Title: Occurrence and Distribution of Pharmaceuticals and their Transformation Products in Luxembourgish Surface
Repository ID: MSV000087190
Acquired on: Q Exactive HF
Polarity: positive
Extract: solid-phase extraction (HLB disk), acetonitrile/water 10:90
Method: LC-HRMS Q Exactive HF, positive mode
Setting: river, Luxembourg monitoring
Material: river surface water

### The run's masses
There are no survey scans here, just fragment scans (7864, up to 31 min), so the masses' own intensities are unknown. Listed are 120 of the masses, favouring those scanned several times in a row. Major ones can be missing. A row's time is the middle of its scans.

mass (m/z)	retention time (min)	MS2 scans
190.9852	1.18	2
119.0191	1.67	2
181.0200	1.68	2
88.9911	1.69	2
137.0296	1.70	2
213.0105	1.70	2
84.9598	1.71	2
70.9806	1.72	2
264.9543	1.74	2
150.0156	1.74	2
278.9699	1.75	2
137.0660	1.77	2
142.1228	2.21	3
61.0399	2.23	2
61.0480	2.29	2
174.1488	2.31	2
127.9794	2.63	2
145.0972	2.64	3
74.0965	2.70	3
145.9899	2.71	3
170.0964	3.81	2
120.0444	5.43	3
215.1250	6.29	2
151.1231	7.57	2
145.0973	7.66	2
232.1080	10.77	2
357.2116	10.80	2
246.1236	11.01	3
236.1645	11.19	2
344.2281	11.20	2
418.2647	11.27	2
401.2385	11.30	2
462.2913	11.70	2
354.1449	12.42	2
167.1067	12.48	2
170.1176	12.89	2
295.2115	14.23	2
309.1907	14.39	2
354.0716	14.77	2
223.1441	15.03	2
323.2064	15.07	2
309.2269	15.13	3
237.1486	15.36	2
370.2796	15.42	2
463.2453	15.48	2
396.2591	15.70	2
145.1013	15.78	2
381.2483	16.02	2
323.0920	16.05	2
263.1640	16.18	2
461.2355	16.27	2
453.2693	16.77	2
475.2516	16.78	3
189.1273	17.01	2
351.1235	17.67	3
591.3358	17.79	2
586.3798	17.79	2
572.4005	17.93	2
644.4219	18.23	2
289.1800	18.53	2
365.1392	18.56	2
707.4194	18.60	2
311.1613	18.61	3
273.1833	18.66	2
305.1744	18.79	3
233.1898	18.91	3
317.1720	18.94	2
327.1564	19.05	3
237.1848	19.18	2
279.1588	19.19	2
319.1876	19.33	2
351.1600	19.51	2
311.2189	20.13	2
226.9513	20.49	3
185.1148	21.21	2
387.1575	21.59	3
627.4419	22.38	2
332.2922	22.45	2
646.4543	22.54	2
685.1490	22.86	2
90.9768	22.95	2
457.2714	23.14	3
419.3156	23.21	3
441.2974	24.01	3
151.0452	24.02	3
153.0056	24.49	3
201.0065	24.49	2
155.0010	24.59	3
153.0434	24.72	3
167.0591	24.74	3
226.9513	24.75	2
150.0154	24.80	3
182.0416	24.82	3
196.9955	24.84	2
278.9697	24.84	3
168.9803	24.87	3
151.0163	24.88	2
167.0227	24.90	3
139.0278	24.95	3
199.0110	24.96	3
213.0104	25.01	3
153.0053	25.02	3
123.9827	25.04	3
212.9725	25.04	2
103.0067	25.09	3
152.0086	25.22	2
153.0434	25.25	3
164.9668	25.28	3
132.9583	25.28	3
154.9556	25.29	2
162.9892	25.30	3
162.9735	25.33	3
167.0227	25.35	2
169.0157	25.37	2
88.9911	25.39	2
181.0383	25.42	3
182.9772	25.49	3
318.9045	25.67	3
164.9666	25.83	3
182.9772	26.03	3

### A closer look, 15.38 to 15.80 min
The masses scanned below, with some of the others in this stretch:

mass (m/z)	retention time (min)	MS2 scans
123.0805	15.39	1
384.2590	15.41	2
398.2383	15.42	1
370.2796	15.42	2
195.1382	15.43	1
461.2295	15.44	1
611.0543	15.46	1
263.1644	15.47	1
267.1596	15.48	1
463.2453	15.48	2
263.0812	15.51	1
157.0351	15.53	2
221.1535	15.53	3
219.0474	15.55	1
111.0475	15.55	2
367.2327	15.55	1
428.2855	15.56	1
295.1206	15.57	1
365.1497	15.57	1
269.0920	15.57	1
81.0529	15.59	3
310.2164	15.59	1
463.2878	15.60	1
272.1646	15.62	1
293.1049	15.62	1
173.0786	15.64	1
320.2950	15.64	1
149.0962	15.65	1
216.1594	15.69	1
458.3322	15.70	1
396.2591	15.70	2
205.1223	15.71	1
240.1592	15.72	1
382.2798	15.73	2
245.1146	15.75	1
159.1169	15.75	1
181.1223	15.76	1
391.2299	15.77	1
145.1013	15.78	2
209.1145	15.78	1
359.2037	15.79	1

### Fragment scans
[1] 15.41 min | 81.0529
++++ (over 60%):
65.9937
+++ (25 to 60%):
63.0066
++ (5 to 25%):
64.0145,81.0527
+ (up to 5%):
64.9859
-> Ion formula probably C5H6N+. What was isolated is the M+1 isotope of that ion.

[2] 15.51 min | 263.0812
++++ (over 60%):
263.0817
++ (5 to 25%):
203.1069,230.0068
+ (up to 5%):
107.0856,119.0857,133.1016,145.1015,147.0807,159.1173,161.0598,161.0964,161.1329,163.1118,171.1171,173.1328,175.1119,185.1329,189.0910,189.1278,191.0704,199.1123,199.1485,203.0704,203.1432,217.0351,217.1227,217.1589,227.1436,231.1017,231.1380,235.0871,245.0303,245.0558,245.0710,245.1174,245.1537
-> Losses from the precursor: H2O to 245.0710.

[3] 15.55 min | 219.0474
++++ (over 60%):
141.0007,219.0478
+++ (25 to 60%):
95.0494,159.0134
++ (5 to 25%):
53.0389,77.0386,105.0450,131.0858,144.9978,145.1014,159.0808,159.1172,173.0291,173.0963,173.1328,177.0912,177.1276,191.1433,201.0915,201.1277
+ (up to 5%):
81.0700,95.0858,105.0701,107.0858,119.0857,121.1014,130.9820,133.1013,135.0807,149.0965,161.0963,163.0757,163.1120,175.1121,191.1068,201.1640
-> [M+H]+ of C12H10O2S, probably Diphenylsulfone, O=S(=O)(c1ccccc1)c1ccccc1. (p = 0.78). Class: Benzene and substituted derivatives.
Fragment ions: m/z 219.0478 C12H11O2S+ precursor | m/z 159.0808 C11H11O+ (loss of COS) | m/z 141.0007 C6H5O2S+ (piece *S(=O)(=O)c1ccccc1) | m/z 131.0858 C10H11+ (loss of C2O2S) | m/z 119.0857 C9H11+ (loss of C3O2S) | m/z 95.0494 C6H7O+ | m/z 77.0386 C6H5+ phenyl | m/z 53.0389 C4H5+
Candidates for C12H10O2S [M+H]+, with the chance of each: Diphenylsulfone, O=S(=O)(c1ccccc1)c1ccccc1 0.78 | other 0.22

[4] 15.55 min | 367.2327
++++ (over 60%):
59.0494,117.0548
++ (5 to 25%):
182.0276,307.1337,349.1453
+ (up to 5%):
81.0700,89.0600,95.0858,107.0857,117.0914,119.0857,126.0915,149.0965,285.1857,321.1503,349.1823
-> Ion formula probably C17H35O8+. (p = 0.51).
Fragment ions: m/z 117.0548 C5H9O3+ | m/z 59.0494 C3H7O+

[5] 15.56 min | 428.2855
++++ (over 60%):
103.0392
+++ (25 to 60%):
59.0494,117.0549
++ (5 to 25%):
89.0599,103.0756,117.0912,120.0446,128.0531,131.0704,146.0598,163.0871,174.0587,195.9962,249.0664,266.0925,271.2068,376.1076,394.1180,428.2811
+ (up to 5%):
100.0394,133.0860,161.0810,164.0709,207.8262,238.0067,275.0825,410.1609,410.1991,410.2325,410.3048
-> Ion C19H42NO9+, likely [M+NH4]+ of C19H38O9; structure open. (p = 0.89). Class: Carboxylic acids and derivatives. A better scan would help confirm this.
Fragment ions: m/z 428.2811 C19H42NO9+ precursor | m/z 131.0704 C6H11O3+ | m/z 117.0912 C6H13O2+ | m/z 117.0549 C5H9O3+ | m/z 103.0756 C5H11O2+ | m/z 103.0392 C4H7O3+ | m/z 89.0599 C4H9O2+ | m/z 59.0494 C3H7O+
Candidates, with the chance of each: COCCOCCOCCOCCOCCOCCOCC(=O)OC(C)(C)C as [M+NH4]+ 0.27 | COCCOCCOCCOCCOCCOCCOCCOCCOCCN as [M+H]+ 0.03 | CCCCOCCOCCOCCOCCOCCOCCOCC(=O)OC as [M+NH4]+ 0.03 | other 0.67

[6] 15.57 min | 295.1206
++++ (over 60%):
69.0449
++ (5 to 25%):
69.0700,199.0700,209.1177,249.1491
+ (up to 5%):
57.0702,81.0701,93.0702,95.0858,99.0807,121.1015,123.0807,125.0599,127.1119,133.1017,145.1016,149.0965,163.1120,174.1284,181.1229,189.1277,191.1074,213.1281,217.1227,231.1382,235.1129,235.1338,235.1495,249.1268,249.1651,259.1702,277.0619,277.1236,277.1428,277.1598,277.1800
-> Fragments with one fitting formula: 69.0700 C5H9+, 69.0449 C3H5N2+. Candidate ion formulas, none certain: C15H20ClN2O2+, score 0.40.

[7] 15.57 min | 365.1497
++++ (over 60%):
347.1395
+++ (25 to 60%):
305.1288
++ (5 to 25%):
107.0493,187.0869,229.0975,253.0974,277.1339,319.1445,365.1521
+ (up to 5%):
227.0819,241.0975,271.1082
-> Ion C21H21N2O4+, likely [M+H]+ of C21H20N2O4; structure open. (p = 0.87).
Fragment ions: m/z 365.1521 C21H21N2O4+ precursor | m/z 347.1395 C21H19N2O3+ (loss of H2O) | m/z 319.1445 C20H19N2O2+ (loss of CH2O2) | m/z 305.1288 C19H17N2O2+ (loss of C2H4O2) | m/z 277.1339 C18H17N2O+ (loss of C3H4O3) | m/z 253.0974 C15H13N2O2+ | m/z 241.0975 C14H13N2O2+ | m/z 229.0975 C13H13N2O2+ | m/z 187.0869 C11H11N2O+ | m/z 107.0493 C7H7O+

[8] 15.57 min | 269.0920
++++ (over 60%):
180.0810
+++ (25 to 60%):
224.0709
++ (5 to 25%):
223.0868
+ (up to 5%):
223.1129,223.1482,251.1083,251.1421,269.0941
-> Ion formula probably C15H13N2O3+. (p = 0.77).
Fragment ions: m/z 269.0941 C15H13N2O3+ precursor | m/z 224.0709 C14H10NO2+ (loss of CH3NO) | m/z 223.0868 C14H11N2O+ (loss of CH2O2) | m/z 180.0810 C13H10N+ (loss of C2H3NO3)

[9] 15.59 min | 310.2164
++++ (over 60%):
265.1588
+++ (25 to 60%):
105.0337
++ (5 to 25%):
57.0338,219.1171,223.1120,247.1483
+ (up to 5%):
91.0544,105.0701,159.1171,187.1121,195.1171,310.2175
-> [M+H]+, C21H27NO, C(C)C(=O)C(CC(C)N(C)C)(c1ccccc1)c1ccccc1, Methadone [level 2]. Class: Benzenoids / Benzene and substituted derivatives.
Fragment ions: m/z 310.2175 C21H28NO+ precursor | m/z 265.1588 C19H21O+ (loss of C2H7N) | m/z 247.1483 C19H19+ | m/z 223.1120 C16H15O+ (piece *C(C(=O)CC)(c1ccccc1)c1ccccc1) | m/z 195.1171 C15H15+ | m/z 187.1121 C13H15O+ | m/z 159.1171 C12H15+ | m/z 105.0701 C8H9+ | m/z 105.0337 C7H5O+ | m/z 91.0544 C7H7+ | m/z 57.0338 C3H5O+

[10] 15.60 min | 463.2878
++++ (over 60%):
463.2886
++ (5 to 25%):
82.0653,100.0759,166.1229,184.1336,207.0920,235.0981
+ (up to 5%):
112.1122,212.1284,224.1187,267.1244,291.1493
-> Ion formula probably C21H44NaO9+. This ion alone may not settle the call.

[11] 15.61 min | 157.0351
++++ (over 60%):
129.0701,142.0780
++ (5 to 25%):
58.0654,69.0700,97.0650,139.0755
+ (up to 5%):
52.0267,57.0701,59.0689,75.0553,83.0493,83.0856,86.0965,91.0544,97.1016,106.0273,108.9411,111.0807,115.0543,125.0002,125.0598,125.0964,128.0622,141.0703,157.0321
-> Ion formula probably C4H13O2S2+. This ion alone may not settle the call.

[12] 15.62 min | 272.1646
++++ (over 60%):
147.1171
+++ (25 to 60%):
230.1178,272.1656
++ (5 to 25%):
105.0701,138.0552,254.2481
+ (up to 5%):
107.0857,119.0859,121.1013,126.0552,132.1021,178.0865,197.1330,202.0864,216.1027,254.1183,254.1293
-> Ion formula C17H22NO2+; adduct and structure open. (p = 0.99).
Fragment ions: m/z 272.1656 C17H22NO2+ precursor | m/z 230.1178 C14H16NO2+ (loss of C3H6) | m/z 202.0864 C12H12NO2+ (loss of C5H10) | m/z 178.0865 C10H12NO2+ (loss of C7H10) | m/z 147.1171 C11H15+ | m/z 138.0552 C7H8NO2+ | m/z 126.0552 C6H8NO2+ | m/z 121.1013 C9H13+ | m/z 119.0859 C9H11+ | m/z 105.0701 C8H9+

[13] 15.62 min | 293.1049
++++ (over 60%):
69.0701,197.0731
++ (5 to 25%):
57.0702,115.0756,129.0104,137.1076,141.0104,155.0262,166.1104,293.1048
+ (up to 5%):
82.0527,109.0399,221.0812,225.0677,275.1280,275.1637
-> [M+H]+ of Climbazole (C15H17ClN2O2); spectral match. c1cc(Cl)ccc1OC(C(=O)C(C)(C)C)n1ccnc1. Class: Phenol ethers.
Fragment ions: m/z 293.1048 C15H18ClN2O2+ precursor | m/z 225.0677 C12H14ClO2+ (piece *C(Oc1ccc(Cl)cc1)C(=O)C(C)(C)C) | m/z 197.0731 C11H14ClO+ (loss of C4H4N2O) | m/z 155.0262 C8H8ClO+ | m/z 141.0104 C7H6ClO+ | m/z 137.1076 C8H13N2+ | m/z 129.0104 C6H6ClO+ (piece *Oc1ccc(Cl)cc1) | m/z 115.0756 C6H11O2+ | m/z 109.0399 C5H5N2O+ | m/z 69.0701 C5H9+ | m/z 57.0702 C4H9+ (piece *C(C)(C)C)

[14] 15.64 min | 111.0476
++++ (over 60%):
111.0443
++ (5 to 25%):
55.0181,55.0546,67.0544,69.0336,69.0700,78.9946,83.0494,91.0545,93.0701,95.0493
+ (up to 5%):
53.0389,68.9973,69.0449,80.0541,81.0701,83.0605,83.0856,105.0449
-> No confident match or formula.

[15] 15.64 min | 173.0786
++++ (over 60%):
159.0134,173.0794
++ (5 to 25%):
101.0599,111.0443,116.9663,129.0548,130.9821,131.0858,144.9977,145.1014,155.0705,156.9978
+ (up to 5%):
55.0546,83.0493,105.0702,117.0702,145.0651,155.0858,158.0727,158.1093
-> Ion formula probably C6H14NaO4+. This ion alone may not settle the call.

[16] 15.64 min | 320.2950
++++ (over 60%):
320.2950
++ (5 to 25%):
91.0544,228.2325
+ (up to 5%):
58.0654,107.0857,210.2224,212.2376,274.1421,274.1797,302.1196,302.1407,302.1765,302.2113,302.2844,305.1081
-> Ion C21H38NO+, likely [M]+ of C21H38NO; structure open. (p = 0.92). Class: Benzene and substituted derivatives.
Fragment ions: m/z 320.2950 C21H38NO+ precursor | m/z 228.2325 C14H30NO+ (loss of C7H8) | m/z 212.2376 C14H30N+ | m/z 91.0544 C7H7+ | m/z 58.0654 C3H8N+
Candidates for C21H38NO [M]+, with the chance of each: benzyl-(12-hydroxydodecyl)-dimethylazanium, C[N+](C)(CCCCCCCCCCCCO)Cc1ccccc1 0.48 | benzyl-(2-hydroxydodecyl)-dimethylazanium, CCCCCCCCCCC(O)C[N+](C)(C)Cc1ccccc1 0.12 | benzyl-(11-hydroxydodecyl)-dimethylazanium, CC(O)CCCCCCCCCC[N+](C)(C)Cc1ccccc1 0.10 | other 0.30

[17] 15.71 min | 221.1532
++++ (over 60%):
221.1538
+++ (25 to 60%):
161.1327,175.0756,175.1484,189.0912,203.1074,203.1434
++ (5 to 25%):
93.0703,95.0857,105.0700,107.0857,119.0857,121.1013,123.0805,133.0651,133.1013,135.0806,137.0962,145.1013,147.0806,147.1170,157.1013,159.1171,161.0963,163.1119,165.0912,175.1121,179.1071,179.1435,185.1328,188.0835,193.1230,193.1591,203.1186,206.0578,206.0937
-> Ion formula C14H21O2+; adduct and structure open. (p = 1.00).
Fragment ions: m/z 221.1538 C14H21O2+ precursor | m/z 203.1434 C14H19O+ (loss of H2O) | m/z 193.1591 C13H21O+ (loss of CO) | m/z 193.1230 C12H17O2+ (loss of C2H4) | m/z 185.1328 C14H17+ (loss of 2 H2O) | m/z 179.1435 C12H19O+ (loss of C2H2O) | m/z 179.1071 C11H15O2+ (loss of C3H6) | m/z 175.1484 C13H19+ (loss of CH2O2) | m/z 175.1121 C12H15O+ (loss of C2H6O) | m/z 165.0912 C10H13O2+ (loss of C4H8) | m/z 163.1119 C11H15O+ (loss of C3H6O) | m/z 161.1327 C12H17+ (loss of C2H4O2) | m/z 161.0963 C11H13O+ (loss of C3H8O) | m/z 159.1171 C12H15+ (loss of C2H6O2) | m/z 157.1013 C12H13+ | m/z 147.1170 C11H15+ (loss of C3H6O2) | m/z 147.0806 C10H11O+ (loss of C4H10O) | m/z 145.1013 C11H13+ (loss of C3H8O2) | m/z 137.0962 C9H13O+ (loss of C5H8O) | m/z 135.0806 C9H11O+ (loss of C5H10O) | m/z 133.1013 C10H13+ (loss of C4H8O2) | m/z 133.0651 C9H9O+ (loss of C5H12O) | m/z 123.0805 C8H11O+ (loss of C6H10O) | m/z 121.1013 C9H13+ | m/z 119.0857 C9H11+ | m/z 107.0857 C8H11+ | m/z 105.0700 C8H9+ | m/z 95.0857 C7H11+ | m/z 93.0703 C7H9+

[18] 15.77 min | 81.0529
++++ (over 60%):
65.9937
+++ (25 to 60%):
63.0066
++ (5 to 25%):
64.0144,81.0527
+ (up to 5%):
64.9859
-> Ion formula probably C5H6N+. What was isolated is the M+1 isotope of that ion.

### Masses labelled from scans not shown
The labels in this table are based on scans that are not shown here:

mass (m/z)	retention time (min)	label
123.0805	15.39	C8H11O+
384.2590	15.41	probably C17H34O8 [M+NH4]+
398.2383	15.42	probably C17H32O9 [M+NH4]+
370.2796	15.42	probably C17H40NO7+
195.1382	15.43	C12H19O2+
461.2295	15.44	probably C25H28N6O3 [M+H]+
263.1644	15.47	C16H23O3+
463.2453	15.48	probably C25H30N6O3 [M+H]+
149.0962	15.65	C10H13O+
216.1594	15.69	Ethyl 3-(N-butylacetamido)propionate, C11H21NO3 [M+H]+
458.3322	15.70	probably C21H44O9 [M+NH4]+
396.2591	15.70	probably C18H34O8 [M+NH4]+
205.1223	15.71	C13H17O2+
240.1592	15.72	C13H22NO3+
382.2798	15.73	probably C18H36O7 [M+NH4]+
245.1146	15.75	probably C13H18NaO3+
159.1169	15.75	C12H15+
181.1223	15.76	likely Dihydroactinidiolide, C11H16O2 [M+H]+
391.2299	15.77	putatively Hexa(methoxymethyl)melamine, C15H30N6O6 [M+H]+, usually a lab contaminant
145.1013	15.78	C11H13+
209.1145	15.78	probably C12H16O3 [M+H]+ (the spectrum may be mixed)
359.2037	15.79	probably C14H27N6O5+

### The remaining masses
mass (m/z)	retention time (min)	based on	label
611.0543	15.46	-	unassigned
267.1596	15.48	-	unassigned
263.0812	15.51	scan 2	unassigned
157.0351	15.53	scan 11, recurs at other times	tentatively C4H13O2S2+ (perhaps background, or a peak's tail)
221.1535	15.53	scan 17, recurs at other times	C14H21O2+ (perhaps background, or a peak's tail)
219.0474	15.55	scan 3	likely Diphenylsulfone, C12H10O2S [M+H]+, usually a lab contaminant
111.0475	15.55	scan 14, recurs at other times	unassigned (perhaps background, or a peak's tail)
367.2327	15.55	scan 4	tentatively C17H35O8+
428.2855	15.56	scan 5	probably C19H38O9 [M+NH4]+
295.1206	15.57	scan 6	unassigned
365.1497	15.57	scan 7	probably C21H20N2O4 [M+H]+
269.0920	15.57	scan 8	tentatively C15H13N2O3+
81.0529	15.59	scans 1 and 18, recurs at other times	perhaps an isotope peak of C5H6N+ (perhaps background, or a peak's tail)
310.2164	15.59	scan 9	putatively Methadone, C21H27NO [M+H]+
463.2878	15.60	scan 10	tentatively C21H44NaO9+
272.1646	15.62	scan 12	C17H22NO2+
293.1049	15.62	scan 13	putatively Climbazole, C15H17ClN2O2 [M+H]+
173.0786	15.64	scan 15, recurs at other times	tentatively C6H14NaO4+ (perhaps background, or a peak's tail)
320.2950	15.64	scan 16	probably C21H38NO [M]+